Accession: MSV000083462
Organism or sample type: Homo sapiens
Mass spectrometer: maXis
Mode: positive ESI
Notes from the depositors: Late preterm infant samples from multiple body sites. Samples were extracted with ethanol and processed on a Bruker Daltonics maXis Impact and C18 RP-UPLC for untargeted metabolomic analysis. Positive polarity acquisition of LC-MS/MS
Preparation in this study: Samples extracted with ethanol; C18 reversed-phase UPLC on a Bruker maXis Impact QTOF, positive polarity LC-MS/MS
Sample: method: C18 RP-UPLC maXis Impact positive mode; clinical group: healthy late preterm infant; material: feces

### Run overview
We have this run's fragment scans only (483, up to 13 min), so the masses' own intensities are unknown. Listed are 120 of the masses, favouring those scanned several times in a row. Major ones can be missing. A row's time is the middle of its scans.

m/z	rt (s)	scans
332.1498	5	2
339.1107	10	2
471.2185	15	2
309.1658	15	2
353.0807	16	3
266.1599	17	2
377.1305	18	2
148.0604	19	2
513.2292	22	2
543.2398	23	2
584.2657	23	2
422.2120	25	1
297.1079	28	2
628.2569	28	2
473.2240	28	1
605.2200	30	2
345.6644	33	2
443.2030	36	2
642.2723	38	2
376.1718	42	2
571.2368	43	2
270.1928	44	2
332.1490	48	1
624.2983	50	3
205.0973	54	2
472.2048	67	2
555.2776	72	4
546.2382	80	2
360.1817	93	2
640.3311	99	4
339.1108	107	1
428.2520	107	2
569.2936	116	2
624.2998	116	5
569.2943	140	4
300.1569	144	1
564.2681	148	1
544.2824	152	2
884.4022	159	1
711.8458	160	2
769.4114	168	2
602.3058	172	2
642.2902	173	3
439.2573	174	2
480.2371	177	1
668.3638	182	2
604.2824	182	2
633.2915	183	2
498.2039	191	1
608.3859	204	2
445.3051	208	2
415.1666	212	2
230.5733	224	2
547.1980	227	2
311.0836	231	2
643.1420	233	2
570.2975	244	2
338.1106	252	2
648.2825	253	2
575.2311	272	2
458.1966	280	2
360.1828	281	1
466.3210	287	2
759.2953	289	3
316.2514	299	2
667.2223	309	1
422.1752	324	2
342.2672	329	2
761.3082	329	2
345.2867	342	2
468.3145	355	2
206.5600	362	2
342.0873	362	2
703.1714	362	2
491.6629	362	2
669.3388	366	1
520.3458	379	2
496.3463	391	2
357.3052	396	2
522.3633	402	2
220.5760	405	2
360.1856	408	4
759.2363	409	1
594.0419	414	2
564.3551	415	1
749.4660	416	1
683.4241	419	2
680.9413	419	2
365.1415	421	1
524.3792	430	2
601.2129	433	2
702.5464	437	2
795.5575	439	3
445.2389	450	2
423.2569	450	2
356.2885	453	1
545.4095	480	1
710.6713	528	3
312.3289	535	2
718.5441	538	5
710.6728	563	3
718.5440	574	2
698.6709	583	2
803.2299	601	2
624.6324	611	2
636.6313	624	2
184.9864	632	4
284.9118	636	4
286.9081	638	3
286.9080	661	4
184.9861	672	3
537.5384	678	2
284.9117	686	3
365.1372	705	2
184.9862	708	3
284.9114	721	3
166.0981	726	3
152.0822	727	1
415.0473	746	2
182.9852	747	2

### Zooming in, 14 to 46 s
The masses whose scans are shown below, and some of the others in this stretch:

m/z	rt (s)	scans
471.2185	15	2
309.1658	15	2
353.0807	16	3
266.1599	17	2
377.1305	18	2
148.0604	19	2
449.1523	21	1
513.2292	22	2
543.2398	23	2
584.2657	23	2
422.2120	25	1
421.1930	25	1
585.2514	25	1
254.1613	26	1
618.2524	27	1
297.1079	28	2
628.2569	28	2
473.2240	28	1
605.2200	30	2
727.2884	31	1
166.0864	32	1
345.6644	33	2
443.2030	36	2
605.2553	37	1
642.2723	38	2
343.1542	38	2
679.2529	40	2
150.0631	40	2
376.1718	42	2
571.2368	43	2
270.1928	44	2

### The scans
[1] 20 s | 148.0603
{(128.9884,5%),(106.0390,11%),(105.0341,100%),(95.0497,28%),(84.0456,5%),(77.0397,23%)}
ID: Best ion formula, uncertain: C5H10NO4+. Some main peaks are unassigned, so the spectrum may be mixed.

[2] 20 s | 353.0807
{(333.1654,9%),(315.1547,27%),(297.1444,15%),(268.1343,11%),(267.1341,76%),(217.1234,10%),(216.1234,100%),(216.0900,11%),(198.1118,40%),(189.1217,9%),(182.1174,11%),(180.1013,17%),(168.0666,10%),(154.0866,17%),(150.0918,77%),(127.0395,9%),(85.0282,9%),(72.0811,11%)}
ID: Best ion formula, uncertain: C15H23NaO2PS2+. This scan alone may not settle the call. Some main peaks are unassigned, so the spectrum may be mixed.

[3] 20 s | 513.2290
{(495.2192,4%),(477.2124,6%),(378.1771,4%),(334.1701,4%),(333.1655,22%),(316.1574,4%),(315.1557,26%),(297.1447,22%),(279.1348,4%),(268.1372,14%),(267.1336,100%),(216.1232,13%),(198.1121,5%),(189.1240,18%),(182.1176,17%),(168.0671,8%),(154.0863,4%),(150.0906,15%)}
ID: Tentative formulas, best first: C20H37N2O13+, score 0.34. Mass differences fit C6H12O6 to 333.1655, C12H20O10 to 189.1240.

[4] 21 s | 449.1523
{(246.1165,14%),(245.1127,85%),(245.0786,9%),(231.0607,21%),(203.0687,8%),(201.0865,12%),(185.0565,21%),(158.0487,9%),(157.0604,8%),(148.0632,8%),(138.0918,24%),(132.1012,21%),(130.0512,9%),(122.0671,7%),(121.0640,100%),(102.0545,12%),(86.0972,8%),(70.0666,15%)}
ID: Fragments with one fitting formula: 102.0545 C4H8NO2+, 86.0972 C5H12N+, 70.0666 C4H8N+. Possible markers: 70.0666 (proline immonium).

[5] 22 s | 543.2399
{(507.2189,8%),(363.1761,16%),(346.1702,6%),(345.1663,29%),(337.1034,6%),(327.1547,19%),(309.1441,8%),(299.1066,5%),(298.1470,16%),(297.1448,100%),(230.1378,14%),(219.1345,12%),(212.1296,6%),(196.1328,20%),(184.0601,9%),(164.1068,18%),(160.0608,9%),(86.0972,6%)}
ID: Best ion formula, uncertain: C21H39N2O14+. Estimated probability 0.52.

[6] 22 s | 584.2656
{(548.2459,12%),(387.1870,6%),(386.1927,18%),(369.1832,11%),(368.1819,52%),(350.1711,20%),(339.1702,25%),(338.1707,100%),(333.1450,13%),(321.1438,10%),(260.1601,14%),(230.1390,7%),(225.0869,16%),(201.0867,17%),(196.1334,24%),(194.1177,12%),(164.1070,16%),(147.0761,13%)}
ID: Mass differences fit 2 H2O to 548.2459, C12H20O10 to 260.1601.

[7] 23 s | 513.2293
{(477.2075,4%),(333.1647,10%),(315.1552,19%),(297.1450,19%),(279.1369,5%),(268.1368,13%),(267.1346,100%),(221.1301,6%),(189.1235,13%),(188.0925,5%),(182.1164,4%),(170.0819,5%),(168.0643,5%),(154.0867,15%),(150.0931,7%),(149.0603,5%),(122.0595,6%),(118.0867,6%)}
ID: Tentative formulas, best first: C20H37N2O13+, score 0.35. Mass differences fit C6H12O6 to 333.1647, C12H20O10 to 189.1235. Fragments with one fitting formula: 118.0867 C5H12NO2+.

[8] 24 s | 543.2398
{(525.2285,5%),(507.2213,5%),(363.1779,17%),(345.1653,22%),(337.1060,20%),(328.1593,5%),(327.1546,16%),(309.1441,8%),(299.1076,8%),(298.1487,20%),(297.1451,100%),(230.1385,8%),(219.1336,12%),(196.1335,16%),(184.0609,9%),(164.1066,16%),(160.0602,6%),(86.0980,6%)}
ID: Best ion formula, uncertain: C21H39N2O14+. Estimated probability 0.52.

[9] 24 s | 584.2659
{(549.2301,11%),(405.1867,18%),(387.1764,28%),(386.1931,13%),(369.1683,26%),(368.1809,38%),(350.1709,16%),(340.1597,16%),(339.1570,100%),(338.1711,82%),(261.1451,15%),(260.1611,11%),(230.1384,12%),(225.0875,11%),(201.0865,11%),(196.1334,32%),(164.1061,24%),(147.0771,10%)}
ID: Mass differences fit H2O + NH3 to 549.2301, C12H20O10 to 260.1611.

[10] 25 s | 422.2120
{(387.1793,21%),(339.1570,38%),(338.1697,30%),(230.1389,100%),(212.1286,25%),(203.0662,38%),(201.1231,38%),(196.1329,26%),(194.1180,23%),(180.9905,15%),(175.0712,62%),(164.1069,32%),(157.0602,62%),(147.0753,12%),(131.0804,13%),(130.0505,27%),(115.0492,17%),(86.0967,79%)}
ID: C17H32N3O9+; most likely C17H31N3O9 as [M+H]+. No structure assigned. This scan alone may not settle the call. Estimated probability 0.78.

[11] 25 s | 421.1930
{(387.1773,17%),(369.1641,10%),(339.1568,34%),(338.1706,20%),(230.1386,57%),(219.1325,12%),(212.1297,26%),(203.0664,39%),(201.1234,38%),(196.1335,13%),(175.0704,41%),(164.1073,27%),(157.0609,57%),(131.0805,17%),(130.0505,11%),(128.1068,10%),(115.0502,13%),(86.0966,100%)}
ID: C16H29N4O9+; most likely C16H28N4O9 as [M+H]+. No structure assigned. Estimated probability 0.77.

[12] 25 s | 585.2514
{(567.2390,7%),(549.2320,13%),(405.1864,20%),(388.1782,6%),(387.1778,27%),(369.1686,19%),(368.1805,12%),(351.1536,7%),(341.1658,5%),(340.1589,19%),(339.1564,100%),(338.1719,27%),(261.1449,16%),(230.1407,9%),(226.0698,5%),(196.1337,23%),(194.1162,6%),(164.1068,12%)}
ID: Tentative formulas, best first: C36H33N4O4+, score 0.10. Mass differences fit 2 H2O to 549.2320, C6H12O6 to 405.1864, C12H20O10 to 261.1449.

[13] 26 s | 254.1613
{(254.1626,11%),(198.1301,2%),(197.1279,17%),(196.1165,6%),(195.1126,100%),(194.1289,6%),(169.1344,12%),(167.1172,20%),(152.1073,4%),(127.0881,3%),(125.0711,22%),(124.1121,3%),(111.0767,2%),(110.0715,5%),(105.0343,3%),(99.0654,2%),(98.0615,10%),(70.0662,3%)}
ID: Tentatively Verpacamide A, NC(N)=NCCCC1NC(=O)C2CCCN2C1=O or a related isomer (C11H19N5O2, [M+H]+). Estimated probability 0.63.

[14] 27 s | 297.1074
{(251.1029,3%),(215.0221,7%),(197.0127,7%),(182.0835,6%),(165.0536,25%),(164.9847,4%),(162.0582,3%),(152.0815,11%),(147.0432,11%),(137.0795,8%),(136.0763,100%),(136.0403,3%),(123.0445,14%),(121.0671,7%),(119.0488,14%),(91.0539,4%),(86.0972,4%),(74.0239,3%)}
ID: Tentatively NC(CC(=O)NC(Cc1ccc(O)cc1)C(=O)O)C(=O)O (C13H16N2O6, [M+H]+). Estimated probability 0.61.
Possible structures for C13H16N2O6 [M+H]+ (probability):
- NC(CC(=O)NC(Cc1ccc(O)cc1)C(=O)O)C(=O)O (0.61)
- Aspartyltyrosine, NC(CC(=O)O)C(=O)NC(Cc1ccc(O)cc1)C(=O)O (0.12)
- NC(CC(=O)OC(=O)C(N)Cc1ccc(O)cc1)C(=O)O (0.03)
- none of these (0.24)

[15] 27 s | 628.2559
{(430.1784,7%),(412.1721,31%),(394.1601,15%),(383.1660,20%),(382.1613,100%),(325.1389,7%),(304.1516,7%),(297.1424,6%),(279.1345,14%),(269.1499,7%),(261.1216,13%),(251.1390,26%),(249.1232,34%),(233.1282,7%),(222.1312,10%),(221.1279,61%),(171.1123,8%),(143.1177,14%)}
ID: Tentative formulas, best first: C24H42N3O16+, score 0.11.

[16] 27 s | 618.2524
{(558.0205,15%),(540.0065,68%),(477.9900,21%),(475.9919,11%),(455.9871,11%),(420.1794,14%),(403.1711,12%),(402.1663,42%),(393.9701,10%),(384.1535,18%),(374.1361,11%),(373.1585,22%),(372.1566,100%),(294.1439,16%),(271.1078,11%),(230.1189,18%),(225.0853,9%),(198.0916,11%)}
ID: Best ion formula, uncertain: C26H40N3O14+. Estimated probability 0.52.

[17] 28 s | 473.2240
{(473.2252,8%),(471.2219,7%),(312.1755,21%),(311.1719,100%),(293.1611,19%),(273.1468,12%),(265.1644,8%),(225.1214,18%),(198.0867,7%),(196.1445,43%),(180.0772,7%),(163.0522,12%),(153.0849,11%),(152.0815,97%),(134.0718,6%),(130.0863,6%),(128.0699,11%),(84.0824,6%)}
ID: Mass differences fit C6H10O5 to 311.1719, C6H12O6 to 293.1611. Fragments with one fitting formula: 84.0824 C5H10N+.

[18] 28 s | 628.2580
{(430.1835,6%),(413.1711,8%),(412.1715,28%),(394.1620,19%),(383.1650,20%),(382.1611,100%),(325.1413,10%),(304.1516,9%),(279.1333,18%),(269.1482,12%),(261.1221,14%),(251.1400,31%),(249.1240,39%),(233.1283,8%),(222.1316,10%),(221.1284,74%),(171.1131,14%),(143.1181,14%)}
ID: Tentative formulas, best first: C24H42N3O16+, score 0.10.

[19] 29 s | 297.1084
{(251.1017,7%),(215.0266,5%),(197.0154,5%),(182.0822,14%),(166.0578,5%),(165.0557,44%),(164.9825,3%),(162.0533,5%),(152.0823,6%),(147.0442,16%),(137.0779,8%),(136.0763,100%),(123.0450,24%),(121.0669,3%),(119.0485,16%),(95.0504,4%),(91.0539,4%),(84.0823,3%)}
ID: Tentatively NC(CC(=O)NC(Cc1ccc(O)cc1)C(=O)O)C(=O)O (C13H16N2O6, [M+H]+). Estimated probability 0.62.
Possible structures for C13H16N2O6 [M+H]+ (probability):
- NC(CC(=O)NC(Cc1ccc(O)cc1)C(=O)O)C(=O)O (0.62)
- Aspartyltyrosine, NC(CC(=O)O)C(=O)NC(Cc1ccc(O)cc1)C(=O)O (0.12)
- NC(CC(=O)OC(=O)C(N)Cc1ccc(O)cc1)C(=O)O (0.03)
- none of these (0.23)

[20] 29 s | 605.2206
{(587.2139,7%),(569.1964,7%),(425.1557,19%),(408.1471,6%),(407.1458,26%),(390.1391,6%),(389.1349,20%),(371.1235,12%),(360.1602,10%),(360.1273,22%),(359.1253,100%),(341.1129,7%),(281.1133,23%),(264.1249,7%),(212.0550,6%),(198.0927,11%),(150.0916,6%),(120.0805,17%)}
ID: Best ion formula, uncertain: C25H37N2O15+. Estimated probability 0.71.
Possible structures for C25H36N2O15 [M+H]+ (probability):
- O=C(O)CC(NC(=O)C(Cc1ccccc1)NCC1(O)OCC(O)C(OC2OC(CO)C(O)C(O)C2O)C1O)C(=O)O (in silico) (0.12)
- none of these (0.88)

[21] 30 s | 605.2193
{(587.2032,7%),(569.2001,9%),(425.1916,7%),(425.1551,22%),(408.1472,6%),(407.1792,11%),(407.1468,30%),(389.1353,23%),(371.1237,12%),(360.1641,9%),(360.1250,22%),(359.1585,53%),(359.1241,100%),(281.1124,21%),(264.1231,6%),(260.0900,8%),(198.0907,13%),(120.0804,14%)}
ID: Best ion formula, uncertain: C25H37N2O15+. This scan alone may not settle the call. Estimated probability 0.69.

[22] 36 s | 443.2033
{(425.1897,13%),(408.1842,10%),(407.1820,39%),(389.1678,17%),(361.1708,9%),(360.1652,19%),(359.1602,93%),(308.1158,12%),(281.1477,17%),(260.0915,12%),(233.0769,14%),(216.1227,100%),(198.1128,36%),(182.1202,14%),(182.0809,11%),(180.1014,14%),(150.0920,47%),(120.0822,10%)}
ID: C20H31N2O9+; most likely C20H30N2O9 as [M+H]+. No structure assigned. Estimated probability 0.83. Likely class: Carboxylic acids and derivatives.
Possible structures for C20H30N2O9 [M+H]+ (probability):
- CC(C)C(NCC1(O)OCC(O)C(O)C1O)C(=O)NC(Cc1ccc(O)cc1)C(=O)O (0.18)
- CC(C)C(NCC(=O)C(O)C(O)C(O)CO)C(=O)NC(Cc1ccc(O)cc1)C(=O)O (in silico) (0.10)
- none of these (0.72)

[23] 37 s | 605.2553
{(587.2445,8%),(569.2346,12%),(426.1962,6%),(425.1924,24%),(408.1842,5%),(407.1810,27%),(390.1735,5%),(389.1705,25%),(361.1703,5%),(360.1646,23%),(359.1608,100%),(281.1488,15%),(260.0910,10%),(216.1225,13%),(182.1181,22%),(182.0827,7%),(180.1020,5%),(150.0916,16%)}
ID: C26H41N2O14+; most likely C26H40N2O14 as [M+H]+. No structure assigned. Estimated probability 0.81.
Possible structures for C26H40N2O14 [M+H]+ (probability):
- CC(C)C(NCC1(O)OCC(O)C(OC2OC(CO)C(O)C(O)C2O)C1O)C(=O)NC(Cc1ccc(O)cc1)C(=O)O (in silico) (0.13)
- CC(C)C(NCC(=O)C(O)C(OC1OC(CO)C(O)C(O)C1O)C(O)CO)C(=O)NC(Cc1ccc(O)cc1)C(=O)O (in silico) (0.04)
- none of these (0.83)

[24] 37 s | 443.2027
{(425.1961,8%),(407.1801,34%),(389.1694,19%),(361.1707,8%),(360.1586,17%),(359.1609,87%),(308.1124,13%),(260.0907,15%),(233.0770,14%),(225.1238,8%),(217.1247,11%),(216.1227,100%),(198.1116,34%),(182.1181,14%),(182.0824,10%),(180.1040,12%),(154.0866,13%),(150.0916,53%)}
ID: C20H31N2O9+; most likely C20H30N2O9 as [M+H]+. No structure assigned. Estimated probability 0.83. Likely class: Carboxylic acids and derivatives.
Possible structures for C20H30N2O9 [M+H]+ (probability):
- CC(C)C(NCC1(O)OCC(O)C(O)C1O)C(=O)NC(Cc1ccc(O)cc1)C(=O)O (0.18)
- CC(C)C(NCC(=O)C(O)C(O)C(O)CO)C(=O)NC(Cc1ccc(O)cc1)C(=O)O (in silico) (0.10)
- none of these (0.72)

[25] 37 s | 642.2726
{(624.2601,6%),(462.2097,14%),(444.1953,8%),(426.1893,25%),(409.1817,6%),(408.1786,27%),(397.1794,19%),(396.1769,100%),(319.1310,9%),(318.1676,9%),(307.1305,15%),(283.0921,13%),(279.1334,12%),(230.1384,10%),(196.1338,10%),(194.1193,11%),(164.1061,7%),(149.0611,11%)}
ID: Tentative formulas, best first: C37H40NO9+, score 0.34. Mass differences fit C6H12O6 to 462.2097.

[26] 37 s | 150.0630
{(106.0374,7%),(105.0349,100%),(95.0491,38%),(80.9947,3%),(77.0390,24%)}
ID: The ion is C9H9O2+. What was isolated is the M+1 isotope of that ion. Estimated probability 0.97.

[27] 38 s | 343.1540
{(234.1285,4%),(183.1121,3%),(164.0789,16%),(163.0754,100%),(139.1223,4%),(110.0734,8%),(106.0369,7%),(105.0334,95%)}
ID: Tentatively Di(propylene glycol) dibenzoate, CC(COCC(C)OC(=O)c1ccccc1)OC(=O)c1ccccc1 (C20H22O5, [M+H]+). Estimated probability 0.61. Likely class: Benzene and substituted derivatives.
Possible structures for C20H22O5 [M+H]+ (probability):
- Di(propylene glycol) dibenzoate, CC(COCC(C)OC(=O)c1ccccc1)OC(=O)c1ccccc1 (0.61)
- 2-(2-benzoyloxypropoxy)propyl benzoate, CC(COC(=O)c1ccccc1)OCC(C)OC(=O)c1ccccc1 (0.11)
- 3-(3-benzoyloxypropoxy)propyl benzoate, O=C(OCCCOCCCOC(=O)c1ccccc1)c1ccccc1 (0.10)
- 2-(1-benzoyloxypropan-2-yloxy)propyl benzoate, CC(COC(=O)c1ccccc1)OC(C)COC(=O)c1ccccc1 (0.09)
- none of these (0.09)

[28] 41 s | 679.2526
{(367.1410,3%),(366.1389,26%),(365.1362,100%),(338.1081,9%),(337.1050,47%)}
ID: Tentative formulas, best first: C40H39O10+, score 0.18.

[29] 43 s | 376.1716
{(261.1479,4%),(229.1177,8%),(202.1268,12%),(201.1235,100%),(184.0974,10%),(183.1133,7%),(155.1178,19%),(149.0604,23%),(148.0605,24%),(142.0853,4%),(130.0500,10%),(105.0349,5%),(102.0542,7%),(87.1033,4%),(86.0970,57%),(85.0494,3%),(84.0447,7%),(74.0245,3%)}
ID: C15H26N3O8+; most likely C15H25N3O8 as [M+H]+. No structure assigned. Estimated probability 1.00.
Possible structures for C15H25N3O8 [M+H]+ (probability):
- Asp-Ile-Glu, CCC(C)C(NC(=O)C(N)CC(=O)O)C(=O)NC(CCC(=O)O)C(=O)O (0.11)
- Asp-Leu-Glu, CC(C)CC(NC(=O)C(N)CC(=O)O)C(=O)NC(CCC(=O)O)C(=O)O (0.09)
- CC(C)CC(NC(=O)CC(N)C(=O)O)C(=O)NC(CCC(=O)O)C(=O)O (in silico) (0.04)
- none of these (0.76)

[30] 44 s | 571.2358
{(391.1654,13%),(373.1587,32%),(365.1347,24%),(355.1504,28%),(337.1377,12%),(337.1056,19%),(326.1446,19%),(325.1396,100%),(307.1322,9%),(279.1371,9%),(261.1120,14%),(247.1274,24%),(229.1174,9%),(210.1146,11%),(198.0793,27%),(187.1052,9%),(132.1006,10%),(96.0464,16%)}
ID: Mass differences fit C12H20O10 to 247.1274. Fragments with one fitting formula: 96.0464 C5H6NO+.

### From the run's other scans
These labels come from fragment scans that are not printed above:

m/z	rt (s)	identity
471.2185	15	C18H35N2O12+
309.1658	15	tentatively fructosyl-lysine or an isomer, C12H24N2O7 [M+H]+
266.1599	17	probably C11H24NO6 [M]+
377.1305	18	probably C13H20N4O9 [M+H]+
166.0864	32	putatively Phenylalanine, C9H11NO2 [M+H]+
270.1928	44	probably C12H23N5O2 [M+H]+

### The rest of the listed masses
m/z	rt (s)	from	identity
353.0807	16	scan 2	tentatively C15H23NaO2PS2+ (the spectrum may be mixed)
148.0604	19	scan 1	tentatively C5H10NO4+ (the spectrum may be mixed)
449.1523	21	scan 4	no label
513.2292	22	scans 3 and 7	no label
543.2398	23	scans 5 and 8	tentatively C21H39N2O14+
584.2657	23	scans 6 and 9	no label
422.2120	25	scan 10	probably C17H31N3O9 [M+H]+
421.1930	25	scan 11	probably C16H28N4O9 [M+H]+
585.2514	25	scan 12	no label
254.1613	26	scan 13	tentatively Verpacamide A or an isomer, C11H19N5O2 [M+H]+
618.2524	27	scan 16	tentatively C26H40N3O14+
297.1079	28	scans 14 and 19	tentatively NC(CC(=O)NC(Cc1ccc(O)cc1)C(=O)O)C(=O)O, C13H16N2O6 [M+H]+
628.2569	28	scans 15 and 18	no label
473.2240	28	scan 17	no label
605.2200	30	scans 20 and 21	tentatively C25H37N2O15+
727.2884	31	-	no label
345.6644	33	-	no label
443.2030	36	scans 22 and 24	probably C20H30N2O9 [M+H]+
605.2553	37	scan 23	probably C26H40N2O14 [M+H]+
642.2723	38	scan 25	no label
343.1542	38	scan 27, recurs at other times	tentatively Di(propylene glycol) dibenzoate, C20H22O5 [M+H]+, usually a lab contaminant (perhaps background, or a peak's tail)
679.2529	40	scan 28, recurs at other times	no label (perhaps background, or a peak's tail)
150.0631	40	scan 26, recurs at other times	perhaps an isotope peak of C9H9O2+ (perhaps background, or a peak's tail)
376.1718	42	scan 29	probably C15H25N3O8 [M+H]+
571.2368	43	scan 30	no label